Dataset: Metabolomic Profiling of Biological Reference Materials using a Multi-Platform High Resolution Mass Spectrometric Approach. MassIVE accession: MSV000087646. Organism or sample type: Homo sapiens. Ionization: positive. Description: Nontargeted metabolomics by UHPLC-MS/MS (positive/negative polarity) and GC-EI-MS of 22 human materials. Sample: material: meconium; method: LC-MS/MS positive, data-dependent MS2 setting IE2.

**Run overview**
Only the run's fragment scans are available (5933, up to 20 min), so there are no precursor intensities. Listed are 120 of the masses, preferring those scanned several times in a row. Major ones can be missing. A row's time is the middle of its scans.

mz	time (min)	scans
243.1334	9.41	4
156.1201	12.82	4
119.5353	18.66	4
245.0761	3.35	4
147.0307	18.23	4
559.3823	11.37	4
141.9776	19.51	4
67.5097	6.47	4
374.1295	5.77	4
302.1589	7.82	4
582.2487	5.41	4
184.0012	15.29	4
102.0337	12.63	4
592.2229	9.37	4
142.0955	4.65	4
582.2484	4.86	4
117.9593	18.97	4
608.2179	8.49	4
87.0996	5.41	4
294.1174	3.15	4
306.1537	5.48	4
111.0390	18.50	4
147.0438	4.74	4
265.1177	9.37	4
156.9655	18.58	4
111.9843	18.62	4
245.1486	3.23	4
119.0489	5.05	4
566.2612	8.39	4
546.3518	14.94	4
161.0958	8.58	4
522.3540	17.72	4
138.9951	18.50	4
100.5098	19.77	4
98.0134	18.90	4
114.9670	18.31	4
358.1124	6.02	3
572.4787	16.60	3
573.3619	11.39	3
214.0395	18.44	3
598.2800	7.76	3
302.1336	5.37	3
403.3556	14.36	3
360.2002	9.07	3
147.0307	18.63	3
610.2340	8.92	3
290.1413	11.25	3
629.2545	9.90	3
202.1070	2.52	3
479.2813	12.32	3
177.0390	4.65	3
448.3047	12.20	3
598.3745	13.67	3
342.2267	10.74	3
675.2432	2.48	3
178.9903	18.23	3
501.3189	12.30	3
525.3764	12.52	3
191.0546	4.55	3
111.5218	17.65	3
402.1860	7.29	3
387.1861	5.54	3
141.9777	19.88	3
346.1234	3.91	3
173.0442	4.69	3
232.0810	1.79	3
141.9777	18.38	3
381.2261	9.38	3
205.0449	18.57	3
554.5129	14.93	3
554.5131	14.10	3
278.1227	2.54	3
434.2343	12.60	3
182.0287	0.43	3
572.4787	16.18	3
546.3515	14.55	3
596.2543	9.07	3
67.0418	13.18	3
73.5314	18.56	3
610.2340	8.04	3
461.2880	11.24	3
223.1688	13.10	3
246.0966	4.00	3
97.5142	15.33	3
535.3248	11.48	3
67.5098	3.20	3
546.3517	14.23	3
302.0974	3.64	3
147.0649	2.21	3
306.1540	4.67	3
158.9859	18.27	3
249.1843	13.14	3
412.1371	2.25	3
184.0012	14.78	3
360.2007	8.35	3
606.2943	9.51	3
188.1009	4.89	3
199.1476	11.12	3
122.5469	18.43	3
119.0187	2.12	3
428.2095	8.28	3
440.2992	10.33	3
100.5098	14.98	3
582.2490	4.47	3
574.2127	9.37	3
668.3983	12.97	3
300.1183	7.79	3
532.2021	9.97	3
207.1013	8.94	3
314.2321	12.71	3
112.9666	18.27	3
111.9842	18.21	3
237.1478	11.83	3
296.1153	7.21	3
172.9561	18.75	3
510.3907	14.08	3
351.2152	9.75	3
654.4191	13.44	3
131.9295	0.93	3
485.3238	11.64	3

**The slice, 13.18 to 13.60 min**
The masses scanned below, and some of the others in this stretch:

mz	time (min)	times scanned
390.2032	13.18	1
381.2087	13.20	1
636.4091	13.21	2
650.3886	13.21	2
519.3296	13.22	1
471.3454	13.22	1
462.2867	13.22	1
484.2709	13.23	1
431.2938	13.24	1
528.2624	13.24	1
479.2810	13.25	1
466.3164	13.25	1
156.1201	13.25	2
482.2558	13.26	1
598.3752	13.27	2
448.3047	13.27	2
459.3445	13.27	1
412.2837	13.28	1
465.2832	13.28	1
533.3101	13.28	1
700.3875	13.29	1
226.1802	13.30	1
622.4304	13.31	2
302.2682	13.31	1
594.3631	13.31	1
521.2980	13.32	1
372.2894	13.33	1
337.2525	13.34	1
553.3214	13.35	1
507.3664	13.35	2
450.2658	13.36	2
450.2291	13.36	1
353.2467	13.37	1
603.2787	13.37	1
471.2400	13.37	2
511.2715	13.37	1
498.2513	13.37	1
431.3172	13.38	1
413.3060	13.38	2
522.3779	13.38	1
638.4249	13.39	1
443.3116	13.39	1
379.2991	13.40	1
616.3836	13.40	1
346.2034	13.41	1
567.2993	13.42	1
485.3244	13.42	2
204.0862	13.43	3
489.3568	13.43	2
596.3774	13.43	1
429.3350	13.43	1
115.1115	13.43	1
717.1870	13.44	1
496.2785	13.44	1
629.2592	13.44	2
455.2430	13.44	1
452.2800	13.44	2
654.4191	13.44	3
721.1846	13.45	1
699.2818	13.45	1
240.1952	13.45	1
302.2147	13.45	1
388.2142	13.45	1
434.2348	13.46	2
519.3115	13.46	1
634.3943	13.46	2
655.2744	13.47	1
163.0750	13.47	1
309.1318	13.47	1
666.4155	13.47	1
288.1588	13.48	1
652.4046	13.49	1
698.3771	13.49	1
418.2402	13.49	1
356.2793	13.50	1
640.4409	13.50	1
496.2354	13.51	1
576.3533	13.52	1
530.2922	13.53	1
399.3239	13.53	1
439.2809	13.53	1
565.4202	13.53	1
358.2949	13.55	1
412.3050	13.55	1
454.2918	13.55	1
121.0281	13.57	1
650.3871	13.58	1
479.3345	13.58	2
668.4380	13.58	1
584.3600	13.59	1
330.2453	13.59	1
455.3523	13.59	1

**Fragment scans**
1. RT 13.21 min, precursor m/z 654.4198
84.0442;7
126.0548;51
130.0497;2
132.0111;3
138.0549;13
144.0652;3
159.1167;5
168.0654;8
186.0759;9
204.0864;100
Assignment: Composition C35H60NO10+; not identified further.
Peak formulas, by exact mass: 84.0442 C4H6NO+; 126.0548 C6H8NO2+; 138.0549 C7H8NO2+; 159.1167 C12H15+; 168.0654 C8H10NO3+; 186.0759 C8H12NO4+; 204.0864 C8H14NO5+

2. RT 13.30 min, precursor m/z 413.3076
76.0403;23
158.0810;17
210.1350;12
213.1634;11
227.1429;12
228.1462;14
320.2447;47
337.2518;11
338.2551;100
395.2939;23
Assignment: Fragments with one fitting formula: 158.0810 C7H12NO3+.

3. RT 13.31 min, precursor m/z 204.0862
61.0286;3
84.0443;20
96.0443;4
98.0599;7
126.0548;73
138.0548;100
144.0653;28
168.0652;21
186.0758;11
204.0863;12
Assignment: Composition C8H14NO5+; not identified further. Class: Organooxygen compounds.
Peak formulas, by exact mass: 84.0443 C4H6NO+; 98.0599 C5H8NO+; 126.0548 C6H8NO2+; 138.0548 C7H8NO2+; 144.0653 C6H10NO3+; 168.0652 C8H10NO3+; 186.0758 C8H12NO4+; 204.0863 C8H14NO5+ (precursor)

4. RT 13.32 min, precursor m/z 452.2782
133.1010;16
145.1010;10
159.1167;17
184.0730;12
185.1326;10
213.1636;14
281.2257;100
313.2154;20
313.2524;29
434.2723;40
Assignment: Ion formula probably C26H39NNaO4+. This ion alone may not settle the call.
Peak formulas, by exact mass: 133.1010 C10H13+; 145.1010 C11H13+; 159.1167 C12H15+; 185.1326 C14H17+; 213.1636 C16H21+; 281.2257 C21H29+; 313.2154 C21H29O2+; 313.2524 C22H33O+

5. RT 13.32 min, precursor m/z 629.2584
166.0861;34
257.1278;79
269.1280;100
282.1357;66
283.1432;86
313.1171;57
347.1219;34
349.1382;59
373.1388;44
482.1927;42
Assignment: Candidate ion formulas, none certain: C27H42N4O11P+ 0.08.

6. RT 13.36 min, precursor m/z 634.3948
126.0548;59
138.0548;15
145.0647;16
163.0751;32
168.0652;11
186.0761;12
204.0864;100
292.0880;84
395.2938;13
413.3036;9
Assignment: Fragments with one fitting formula: 168.0652 C8H10NO3+, 138.0548 C7H8NO2+, 126.0548 C6H8NO2+. Candidate ion formulas, none certain: C35H56NO9+ 0.34.

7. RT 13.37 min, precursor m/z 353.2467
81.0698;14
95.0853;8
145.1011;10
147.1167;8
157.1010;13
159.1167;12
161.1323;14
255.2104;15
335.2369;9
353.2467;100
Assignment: Level 4: C24H33O2+.
Peak formulas, by exact mass: 81.0698 C6H9+; 95.0853 C7H11+; 145.1011 C11H13+; 147.1167 C11H15+; 157.1010 C12H13+; 159.1167 C12H15+; 161.1323 C12H17+; 255.2104 C19H27+; 335.2369 C24H31O+; 353.2467 C24H33O2+ (precursor)

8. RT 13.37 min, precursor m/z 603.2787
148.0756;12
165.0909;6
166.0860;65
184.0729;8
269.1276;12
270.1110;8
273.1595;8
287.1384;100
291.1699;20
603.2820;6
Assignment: Unknown.

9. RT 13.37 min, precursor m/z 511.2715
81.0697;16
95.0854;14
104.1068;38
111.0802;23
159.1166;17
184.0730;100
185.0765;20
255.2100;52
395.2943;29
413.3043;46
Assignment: Fragments with one fitting formula: 159.1166 C12H15+, 111.0802 C7H11O+, 104.1068 C5H14NO+, 95.0854 C7H11+, 81.0697 C6H9+.

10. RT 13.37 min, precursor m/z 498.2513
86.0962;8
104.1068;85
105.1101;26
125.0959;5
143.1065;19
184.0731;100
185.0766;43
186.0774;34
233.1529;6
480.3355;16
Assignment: Fragments with one fitting formula: 143.1065 C8H15O2+, 125.0959 C8H13O+, 104.1068 C5H14NO+, 86.0962 C5H12N+.

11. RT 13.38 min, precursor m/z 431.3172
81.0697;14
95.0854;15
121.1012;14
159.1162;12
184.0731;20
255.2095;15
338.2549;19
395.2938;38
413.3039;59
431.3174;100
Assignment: Fragments with one fitting formula: 159.1162 C12H15+, 121.1012 C9H13+, 95.0854 C7H11+, 81.0697 C6H9+.

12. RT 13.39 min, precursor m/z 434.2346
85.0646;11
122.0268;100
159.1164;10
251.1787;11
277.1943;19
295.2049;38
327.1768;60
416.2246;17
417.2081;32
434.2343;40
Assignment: Composition C24H36NO4S+; not identified further.
Peak formulas, by exact mass: 85.0646 C5H9O+; 122.0268 C3H8NO2S+; 159.1164 C12H15+; 251.1787 C19H23+; 277.1943 C21H25+; 295.2049 C21H27O+; 327.1768 C21H27OS+; 416.2246 C24H34NO3S+; 417.2081 C24H33O4S+; 434.2343 C24H36NO4S+ (precursor)

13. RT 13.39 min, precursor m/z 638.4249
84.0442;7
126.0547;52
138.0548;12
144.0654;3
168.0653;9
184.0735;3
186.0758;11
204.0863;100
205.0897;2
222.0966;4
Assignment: Composition C35H60NO9+; not identified further.
Peak formulas, by exact mass: 84.0442 C4H6NO+; 126.0547 C6H8NO2+; 138.0548 C7H8NO2+; 168.0653 C8H10NO3+; 186.0758 C8H12NO4+; 204.0863 C8H14NO5+; 222.0966 C8H16NO6+

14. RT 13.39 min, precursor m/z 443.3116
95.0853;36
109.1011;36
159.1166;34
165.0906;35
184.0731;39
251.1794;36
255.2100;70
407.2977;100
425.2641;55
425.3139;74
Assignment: Fragments with one fitting formula: 159.1166 C12H15+, 109.1011 C8H13+, 95.0853 C7H11+.

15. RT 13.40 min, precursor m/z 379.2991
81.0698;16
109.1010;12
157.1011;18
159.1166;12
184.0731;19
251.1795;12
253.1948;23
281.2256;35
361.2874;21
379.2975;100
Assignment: Formula only (level 4): C27H38O, [M+H]+.
Peak formulas, by exact mass: 81.0698 C6H9+; 109.1010 C8H13+; 157.1011 C12H13+; 159.1166 C12H15+; 251.1795 C19H23+; 253.1948 C19H25+; 281.2256 C21H29+; 361.2874 C27H37+; 379.2975 C27H39O+ (precursor)

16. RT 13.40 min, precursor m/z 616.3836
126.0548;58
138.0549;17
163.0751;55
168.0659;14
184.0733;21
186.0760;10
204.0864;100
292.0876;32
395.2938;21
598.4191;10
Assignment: Candidate ion formulas, none certain: C35H54NO8+ 0.69. Assuming C35H54NO8+: fragment formulas: 395.2938 C27H39O2+, 204.0864 C8H14NO5+, 186.0760 C8H12NO4+, 168.0659 C8H10NO3+, 163.0751 C10H11O2+, 138.0549 C7H8NO2+, 126.0548 C6H8NO2+.

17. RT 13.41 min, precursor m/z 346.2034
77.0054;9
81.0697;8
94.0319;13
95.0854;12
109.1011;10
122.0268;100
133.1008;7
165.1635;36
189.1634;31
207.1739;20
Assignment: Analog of 3-hydroxylauroyl cysteine (CCCCCCCCCC(O)CC(=O)NC(CS)C(=O)O); mass difference +26.0157, +C2H2. Likely C17H31NO4S, observed as [M+H]+. Treat the relationship as a lead only.
Peak formulas, by exact mass: 81.0697 C6H9+; 95.0854 C7H11+; 109.1011 C8H13+; 122.0268 C3H8NO2S+; 133.1008 C10H13+; 189.1634 C14H21+; 207.1739 C14H23O+

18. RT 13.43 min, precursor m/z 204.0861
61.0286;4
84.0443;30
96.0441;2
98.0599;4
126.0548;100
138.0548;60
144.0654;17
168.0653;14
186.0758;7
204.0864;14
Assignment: Composition C8H14NO5+; not identified further. Class: Organooxygen compounds.
Peak formulas, by exact mass: 61.0286 C2H5O2+; 84.0443 C4H6NO+; 126.0548 C6H8NO2+; 138.0548 C7H8NO2+; 144.0654 C6H10NO3+; 168.0653 C8H10NO3+; 186.0758 C8H12NO4+; 204.0864 C8H14NO5+ (precursor)

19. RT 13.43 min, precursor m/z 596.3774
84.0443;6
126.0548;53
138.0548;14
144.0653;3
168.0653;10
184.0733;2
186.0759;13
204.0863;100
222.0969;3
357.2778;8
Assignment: Tentatively CC(=O)NC1C(OC2CC3C4CCC(C(C)CCC(=O)O)C4(C)CCC3C3(C)CCC(O)CC23)OC(CO)C(O)C1O or a related isomer (C32H53NO9, [M+H]+).
Possible structures for C32H53NO9 [M+H]+ (probability): CC(=O)NC1C(OC2CC3C4CCC(C(C)CCC(=O)O)C4(C)CCC3C3(C)CCC(O)CC23)OC(CO)C(O)C1O 5%; CC(=O)NC1C(OC2CCC3(C)C(C2)CC(O)C2C3CCC3(C)C(C(C)CCC(=O)O)CCC23)OC(CO)C(O)C1O 5%; CC(=O)NC1C(OC2CC3CC(O)CCC3(C)C3CCC4(C)C(C(C)CCC(=O)O)CCC4C23)OC(CO)C(O)C1O 5%; CC(=O)NC1C(OC2CCC3(C)C(CCC4C3CC(O)C3(C)C(C(C)CCC(=O)O)CCC43)C2)OC(CO)C(O)C1O 5%; CC(=O)NC1C(OC2CCC3(C)C(C2)C(O)CC2C4CCC(C(C)CCC(=O)O)C4(C)CCC23)OC(CO)C(O)C1O 4%; other 76%
Peak formulas, by exact mass: 84.0443 C4H6NO+; 126.0548 C6H8NO2+; 138.0548 C7H8NO2+; 168.0653 C8H10NO3+; 186.0759 C8H12NO4+; 204.0863 C8H14NO5+; 357.2778 C24H37O2+

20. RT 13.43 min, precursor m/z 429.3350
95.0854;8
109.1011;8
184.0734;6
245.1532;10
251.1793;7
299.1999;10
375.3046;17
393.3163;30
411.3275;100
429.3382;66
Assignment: Composition C28H45O3+; not identified further.

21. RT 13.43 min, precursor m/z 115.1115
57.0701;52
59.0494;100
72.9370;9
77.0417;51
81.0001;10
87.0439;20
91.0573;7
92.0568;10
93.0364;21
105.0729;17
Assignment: Ion C7H15O+, likely [M+H]+ of C7H14O; structure open.
Possible structures for C7H14O [M+H]+ (probability): Heptanal, CCCCCCC=O 6%; 2-prop-1-en-2-yloxybutane, C=C(C)OC(C)CC 4%; 4-methyl-2-hexanone, CCC(C)CC(C)=O 4%; 1-prop-1-en-2-yloxybutane, C=C(C)OCCCC 3%; 4,4-dimethylpentan-2-one, CC(=O)CC(C)(C)C 3%; other 80%
Peak formulas, by exact mass: 57.0701 C4H9+; 59.0494 C3H7O+

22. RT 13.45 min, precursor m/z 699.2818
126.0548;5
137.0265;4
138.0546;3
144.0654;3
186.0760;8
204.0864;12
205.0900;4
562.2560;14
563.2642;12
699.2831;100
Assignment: Fragments with one fitting formula: 144.0654 C6H10NO3+, 138.0546 C7H8NO2+, 126.0548 C6H8NO2+.

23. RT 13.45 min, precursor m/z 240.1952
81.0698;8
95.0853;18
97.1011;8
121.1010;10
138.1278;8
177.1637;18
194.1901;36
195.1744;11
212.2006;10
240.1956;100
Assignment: Composition C14H26NO2+; not identified further.
Possible structures (probability): 14-amino-14-oxotetradecanoic acid, NC(=O)CCCCCCCCCCCCC(=O)O as [M+H-H2O]+ (in silico) 11%; azacyclopentadecane-2,15-dione, O=C1CCCCCCCCCCCCC(=O)N1 as [M+H]+ 9%; 13-cyanotridecanoic acid, N#CCCCCCCCCCCCCC(=O)O as [M+H]+ 5%; other 75%
Peak formulas, by exact mass: 81.0698 C6H9+; 95.0853 C7H11+; 97.1011 C7H13+; 121.1010 C9H13+; 138.1278 C9H16N+; 177.1637 C13H21+; 194.1901 C13H24N+; 195.1744 C13H23O+; 212.2006 C13H26NO+; 240.1956 C14H26NO2+ (precursor)

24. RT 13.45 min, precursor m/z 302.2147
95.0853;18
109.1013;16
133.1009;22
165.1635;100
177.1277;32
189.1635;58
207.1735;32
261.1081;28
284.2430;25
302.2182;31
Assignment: Composition C16H32NO2S+; not identified further.
Peak formulas, by exact mass: 95.0853 C7H11+; 109.1013 C8H13+; 133.1009 C10H13+; 165.1635 C12H21+; 189.1635 C14H21+; 207.1735 C14H23O+

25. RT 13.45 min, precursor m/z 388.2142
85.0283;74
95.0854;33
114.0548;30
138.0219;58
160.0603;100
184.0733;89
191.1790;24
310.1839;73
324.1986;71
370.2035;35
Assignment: C19H34NO5S+ fits the precursor's mass; [M+H]+ of C19H33NO5S. Structure not assigned.
Peak formulas, by exact mass: 85.0283 C4H5O2+; 95.0854 C7H11+; 114.0548 C5H8NO2+; 138.0219 C3H8NO3S+; 160.0603 C6H10NO4+; 191.1790 C14H23+; 310.1839 C17H28NO2S+; 324.1986 C18H30NO2S+; 370.2035 C19H32NO4S+

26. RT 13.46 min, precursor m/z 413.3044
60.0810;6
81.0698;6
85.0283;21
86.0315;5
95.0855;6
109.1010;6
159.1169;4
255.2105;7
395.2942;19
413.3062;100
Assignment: Neutral losses: H2O to 395.2942. Fragments with one fitting formula: 159.1169 C12H15+, 109.1010 C8H13+, 95.0855 C7H11+, 85.0283 C4H5O2+, 81.0698 C6H9+, 60.0810 C3H10N+.

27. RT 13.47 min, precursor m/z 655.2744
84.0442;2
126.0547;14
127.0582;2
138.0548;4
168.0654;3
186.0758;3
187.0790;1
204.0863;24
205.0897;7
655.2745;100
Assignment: Fragments with one fitting formula: 168.0654 C8H10NO3+, 138.0548 C7H8NO2+, 126.0547 C6H8NO2+, 84.0442 C4H6NO+.

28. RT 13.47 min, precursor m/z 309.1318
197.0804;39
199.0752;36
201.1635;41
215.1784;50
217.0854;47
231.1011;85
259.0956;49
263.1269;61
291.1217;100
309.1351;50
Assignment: Ion C16H21O6+, likely [M+H]+ of C16H20O6; structure open.
Peak formulas, by exact mass: 197.0804 C10H13O4+; 199.0752 C13H11O2+; 217.0854 C13H13O3+; 231.1011 C14H15O3+; 259.0956 C15H15O4+; 263.1269 C15H19O4+; 291.1217 C16H19O5+; 309.1351 C16H21O6+ (precursor)

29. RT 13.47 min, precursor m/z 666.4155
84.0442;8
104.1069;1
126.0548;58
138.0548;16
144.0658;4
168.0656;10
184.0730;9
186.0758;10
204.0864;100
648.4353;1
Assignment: Fragments with one fitting formula: 168.0656 C8H10NO3+, 138.0548 C7H8NO2+, 126.0548 C6H8NO2+, 84.0442 C4H6NO+. Candidate ion formulas, none certain: C43H56NO5+ 0.12.

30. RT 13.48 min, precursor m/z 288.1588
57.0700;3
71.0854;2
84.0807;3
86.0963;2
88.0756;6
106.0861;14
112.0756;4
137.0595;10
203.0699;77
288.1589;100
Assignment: [M+H]+ of C17H21NO3; probably Feruperin, COc1cc(C=CC=CC(=O)N2CCCCC2)ccc1O or a near isomer.
Possible structures for C17H21NO3 [M+H]+ (probability): Feruperin, COc1cc(C=CC=CC(=O)N2CCCCC2)ccc1O 37%; COc1ccc(C=CC=CC(=O)N2CCCCC2)cc1O (in silico) 3%; other 60%
Peak formulas, by exact mass: 84.0807 C5H10N+; 88.0756 C4H10NO+; 106.0861 C4H12NO2+; 112.0756 C6H10NO+; 137.0595 C8H9O2+; 203.0699 C12H11O3+; 288.1589 C17H22NO3+ (precursor)

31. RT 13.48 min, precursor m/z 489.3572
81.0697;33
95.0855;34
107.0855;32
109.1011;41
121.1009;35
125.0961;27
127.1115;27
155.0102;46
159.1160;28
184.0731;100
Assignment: Fragments with one fitting formula: 159.1160 C12H15+, 127.1115 C8H15O+, 125.0961 C8H13O+, 121.1009 C9H13+, 109.1011 C8H13+, 107.0855 C8H11+, 95.0855 C7H11+, 81.0697 C6H9+.

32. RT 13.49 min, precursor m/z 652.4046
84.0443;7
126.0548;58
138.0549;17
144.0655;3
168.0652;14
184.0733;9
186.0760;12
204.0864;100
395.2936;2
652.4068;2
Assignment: Composition C35H58NO10+; not identified further.
Peak formulas, by exact mass: 84.0443 C4H6NO+; 126.0548 C6H8NO2+; 138.0549 C7H8NO2+; 168.0652 C8H10NO3+; 186.0760 C8H12NO4+; 204.0864 C8H14NO5+; 652.4068 C35H58NO10+ (precursor)

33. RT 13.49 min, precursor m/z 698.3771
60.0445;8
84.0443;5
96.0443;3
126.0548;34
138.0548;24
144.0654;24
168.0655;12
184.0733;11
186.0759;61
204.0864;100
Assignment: Ion formula probably C35H56NO13+.
Peak formulas, by exact mass: 60.0445 C2H6NO+; 84.0443 C4H6NO+; 126.0548 C6H8NO2+; 138.0548 C7H8NO2+; 144.0654 C6H10NO3+; 168.0655 C8H10NO3+; 186.0759 C8H12NO4+; 204.0864 C8H14NO5+

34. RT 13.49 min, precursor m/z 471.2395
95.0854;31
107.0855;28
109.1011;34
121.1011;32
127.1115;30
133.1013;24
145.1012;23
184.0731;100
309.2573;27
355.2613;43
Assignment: Fragments with one fitting formula: 145.1012 C11H13+, 133.1013 C10H13+, 127.1115 C8H15O+, 121.1011 C9H13+, 109.1011 C8H13+, 107.0855 C8H11+, 95.0854 C7H11+.

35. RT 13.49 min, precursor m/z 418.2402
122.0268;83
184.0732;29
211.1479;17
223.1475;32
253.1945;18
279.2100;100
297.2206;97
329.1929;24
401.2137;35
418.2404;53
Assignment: Composition C24H36NO3S+; not identified further.
Peak formulas, by exact mass: 122.0268 C3H8NO2S+; 211.1479 C16H19+; 223.1475 C17H19+; 253.1945 C19H25+; 279.2100 C21H27+; 297.2206 C21H29O+; 329.1929 C21H29OS+; 401.2137 C24H33O3S+; 418.2404 C24H36NO3S+ (precursor)

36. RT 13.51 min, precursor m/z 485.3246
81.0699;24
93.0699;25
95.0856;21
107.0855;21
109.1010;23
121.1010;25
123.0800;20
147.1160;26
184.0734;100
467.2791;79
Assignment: Fragments with one fitting formula: 147.1160 C11H15+, 123.0800 C8H11O+, 121.1010 C9H13+, 109.1010 C8H13+, 107.0855 C8H11+, 95.0856 C7H11+, 93.0699 C7H9+, 81.0699 C6H9+.

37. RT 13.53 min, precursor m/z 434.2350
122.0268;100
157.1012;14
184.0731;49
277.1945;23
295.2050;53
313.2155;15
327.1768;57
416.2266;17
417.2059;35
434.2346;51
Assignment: Precursor ion composition C24H36NO4S+; no structure assigned.
Peak formulas, by exact mass: 122.0268 C3H8NO2S+; 157.1012 C12H13+; 277.1945 C21H25+; 295.2050 C21H27O+; 313.2155 C21H29O2+; 327.1768 C21H27OS+; 434.2346 C24H36NO4S+ (precursor)

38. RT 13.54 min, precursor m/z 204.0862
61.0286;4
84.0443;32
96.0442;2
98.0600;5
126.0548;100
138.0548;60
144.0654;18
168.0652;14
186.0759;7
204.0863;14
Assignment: Composition C8H14NO5+; not identified further. Class: Organooxygen compounds.
Peak formulas, by exact mass: 61.0286 C2H5O2+; 84.0443 C4H6NO+; 98.0600 C5H8NO+; 126.0548 C6H8NO2+; 138.0548 C7H8NO2+; 144.0654 C6H10NO3+; 168.0652 C8H10NO3+; 186.0759 C8H12NO4+; 204.0863 C8H14NO5+ (precursor)

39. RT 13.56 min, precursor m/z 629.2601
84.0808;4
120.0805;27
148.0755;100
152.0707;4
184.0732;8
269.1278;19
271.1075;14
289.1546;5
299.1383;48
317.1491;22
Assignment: Fragments with one fitting formula: 120.0805 C8H10N+. Candidate ion formulas, none certain: C34H37N4O8+ 0.24; C21H45N2O19+ 0.21.

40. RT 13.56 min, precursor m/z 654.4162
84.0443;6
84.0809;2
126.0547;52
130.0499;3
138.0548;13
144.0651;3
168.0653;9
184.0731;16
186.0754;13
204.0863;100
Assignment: Composition C35H60NO10+; not identified further.
Peak formulas, by exact mass: 84.0443 C4H6NO+; 126.0547 C6H8NO2+; 138.0548 C7H8NO2+; 168.0653 C8H10NO3+; 186.0754 C8H12NO4+; 204.0863 C8H14NO5+

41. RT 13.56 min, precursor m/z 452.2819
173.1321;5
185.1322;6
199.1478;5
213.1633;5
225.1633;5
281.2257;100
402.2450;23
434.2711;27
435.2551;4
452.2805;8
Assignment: Composition C25H42NO4S+; not identified further.
Peak formulas, by exact mass: 173.1321 C13H17+; 185.1322 C14H17+; 199.1478 C15H19+; 213.1633 C16H21+; 225.1633 C17H21+; 281.2257 C21H29+; 402.2450 C24H36NO2S+; 434.2711 C25H40NO3S+; 435.2551 C25H39O4S+; 452.2805 C25H42NO4S+ (precursor)

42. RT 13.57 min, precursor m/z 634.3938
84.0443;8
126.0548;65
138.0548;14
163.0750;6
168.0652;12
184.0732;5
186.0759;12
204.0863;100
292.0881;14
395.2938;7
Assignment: Ion formula probably C35H56NO9+.
Possible structures for C35H55NO9 [M+H]+ (probability): CC(=O)NC1C(OC2CCC3(C)C(CCC4C3CC(=O)C3(C)C4CC4OC5(CCC(C)CO5)C(C)C43)C2)OC(CO)C(O)C1O 12%; CC(=O)NC1C(OC2CCC3(C)C(=CCC4C3CCC3(C)C4CC4OC5(CCC(C)CO5)C(C)C43O)C2)OC(CO)C(O)C1O (in silico) 6%; other 82%
Peak formulas, by exact mass: 84.0443 C4H6NO+; 126.0548 C6H8NO2+; 138.0548 C7H8NO2+; 163.0750 C10H11O2+; 168.0652 C8H10NO3+; 186.0759 C8H12NO4+; 204.0863 C8H14NO5+; 292.0881 C22H12O+•; 395.2938 C27H39O2+

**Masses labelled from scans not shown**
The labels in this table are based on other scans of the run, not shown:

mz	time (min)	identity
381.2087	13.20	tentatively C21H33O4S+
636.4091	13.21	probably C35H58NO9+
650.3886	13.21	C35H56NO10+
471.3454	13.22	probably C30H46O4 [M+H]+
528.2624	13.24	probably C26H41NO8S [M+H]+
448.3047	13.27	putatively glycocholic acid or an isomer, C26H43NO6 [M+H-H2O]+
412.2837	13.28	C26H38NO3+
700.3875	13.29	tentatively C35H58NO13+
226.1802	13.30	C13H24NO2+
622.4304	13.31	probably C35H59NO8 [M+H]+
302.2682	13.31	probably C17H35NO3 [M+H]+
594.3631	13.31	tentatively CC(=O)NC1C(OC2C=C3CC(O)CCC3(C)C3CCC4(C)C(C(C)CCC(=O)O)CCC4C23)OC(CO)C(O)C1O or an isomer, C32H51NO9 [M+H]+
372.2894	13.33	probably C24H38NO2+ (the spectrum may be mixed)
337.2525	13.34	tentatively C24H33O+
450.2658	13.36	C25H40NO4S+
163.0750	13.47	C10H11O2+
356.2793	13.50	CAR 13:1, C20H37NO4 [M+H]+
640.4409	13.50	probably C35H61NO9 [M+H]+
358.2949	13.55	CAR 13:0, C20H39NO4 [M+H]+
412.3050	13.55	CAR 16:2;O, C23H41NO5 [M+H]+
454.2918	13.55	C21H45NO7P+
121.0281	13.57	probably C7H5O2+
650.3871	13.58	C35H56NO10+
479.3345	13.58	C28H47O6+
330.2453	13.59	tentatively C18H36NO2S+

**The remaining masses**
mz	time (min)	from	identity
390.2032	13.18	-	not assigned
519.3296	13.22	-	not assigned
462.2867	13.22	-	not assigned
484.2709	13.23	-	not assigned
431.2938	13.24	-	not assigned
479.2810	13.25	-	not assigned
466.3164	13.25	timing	probably [M+H]+ of the molecule that gives 448.3047 (putatively glycocholic acid or an isomer)
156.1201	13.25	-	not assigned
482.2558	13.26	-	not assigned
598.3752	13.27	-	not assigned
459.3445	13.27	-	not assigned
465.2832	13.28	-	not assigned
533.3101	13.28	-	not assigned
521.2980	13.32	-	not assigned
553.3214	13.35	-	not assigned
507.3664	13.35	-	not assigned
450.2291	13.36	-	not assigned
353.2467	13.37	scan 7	C24H33O2+
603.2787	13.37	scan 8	not assigned
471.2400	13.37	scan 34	not assigned
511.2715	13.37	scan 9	not assigned
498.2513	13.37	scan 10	not assigned
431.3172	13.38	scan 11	not assigned
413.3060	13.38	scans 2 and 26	not assigned
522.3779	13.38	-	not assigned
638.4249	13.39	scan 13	C35H60NO9+
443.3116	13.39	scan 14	not assigned
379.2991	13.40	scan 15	probably C27H38O [M+H]+
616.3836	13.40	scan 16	not assigned
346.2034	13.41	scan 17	probably C17H31NO4S [M+H]+
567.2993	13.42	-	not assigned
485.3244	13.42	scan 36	not assigned
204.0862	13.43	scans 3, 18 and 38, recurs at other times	C8H14NO5+ (perhaps background, or a peak's tail)
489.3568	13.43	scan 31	not assigned
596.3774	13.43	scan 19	tentatively CC(=O)NC1C(OC2CC3C4CCC(C(C)CCC(=O)O)C4(C)CCC3C3(C)CCC(O)CC23)OC(CO)C(O)C1O or an isomer, C32H53NO9 [M+H]+
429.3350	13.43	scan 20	probably C28H45O3+
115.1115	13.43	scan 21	probably C7H14O [M+H]+
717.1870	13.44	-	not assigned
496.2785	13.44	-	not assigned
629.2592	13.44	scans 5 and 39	not assigned
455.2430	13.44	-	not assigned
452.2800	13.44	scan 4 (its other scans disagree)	tentatively C26H39NNaO4+
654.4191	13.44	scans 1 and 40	C35H60NO10+
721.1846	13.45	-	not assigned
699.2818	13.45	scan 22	not assigned
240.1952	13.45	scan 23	C14H26NO2+
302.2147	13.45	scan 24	C16H32NO2S+
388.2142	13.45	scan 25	probably C19H33NO5S [M+H]+
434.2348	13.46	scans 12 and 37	C24H36NO4S+
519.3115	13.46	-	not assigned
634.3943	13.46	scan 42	tentatively C35H56NO9+
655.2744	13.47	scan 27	not assigned
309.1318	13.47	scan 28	probably C16H20O6 [M+H]+
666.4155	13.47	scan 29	not assigned
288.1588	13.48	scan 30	likely Feruperin or an isomer, C17H21NO3 [M+H]+
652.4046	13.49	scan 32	C35H58NO10+
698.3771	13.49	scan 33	tentatively C35H56NO13+
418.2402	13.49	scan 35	C24H36NO3S+
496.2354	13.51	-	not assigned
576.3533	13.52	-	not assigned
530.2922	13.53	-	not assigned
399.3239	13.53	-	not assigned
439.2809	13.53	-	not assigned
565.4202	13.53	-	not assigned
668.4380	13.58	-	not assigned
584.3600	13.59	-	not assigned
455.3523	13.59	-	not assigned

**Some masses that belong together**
- At 13.27 min, 2 masses probably come from one molecule, putatively glycocholic acid or an isomer (C26H43NO6): 448.3047 [M+H-H2O]+ and 466.3164 [M+H]+.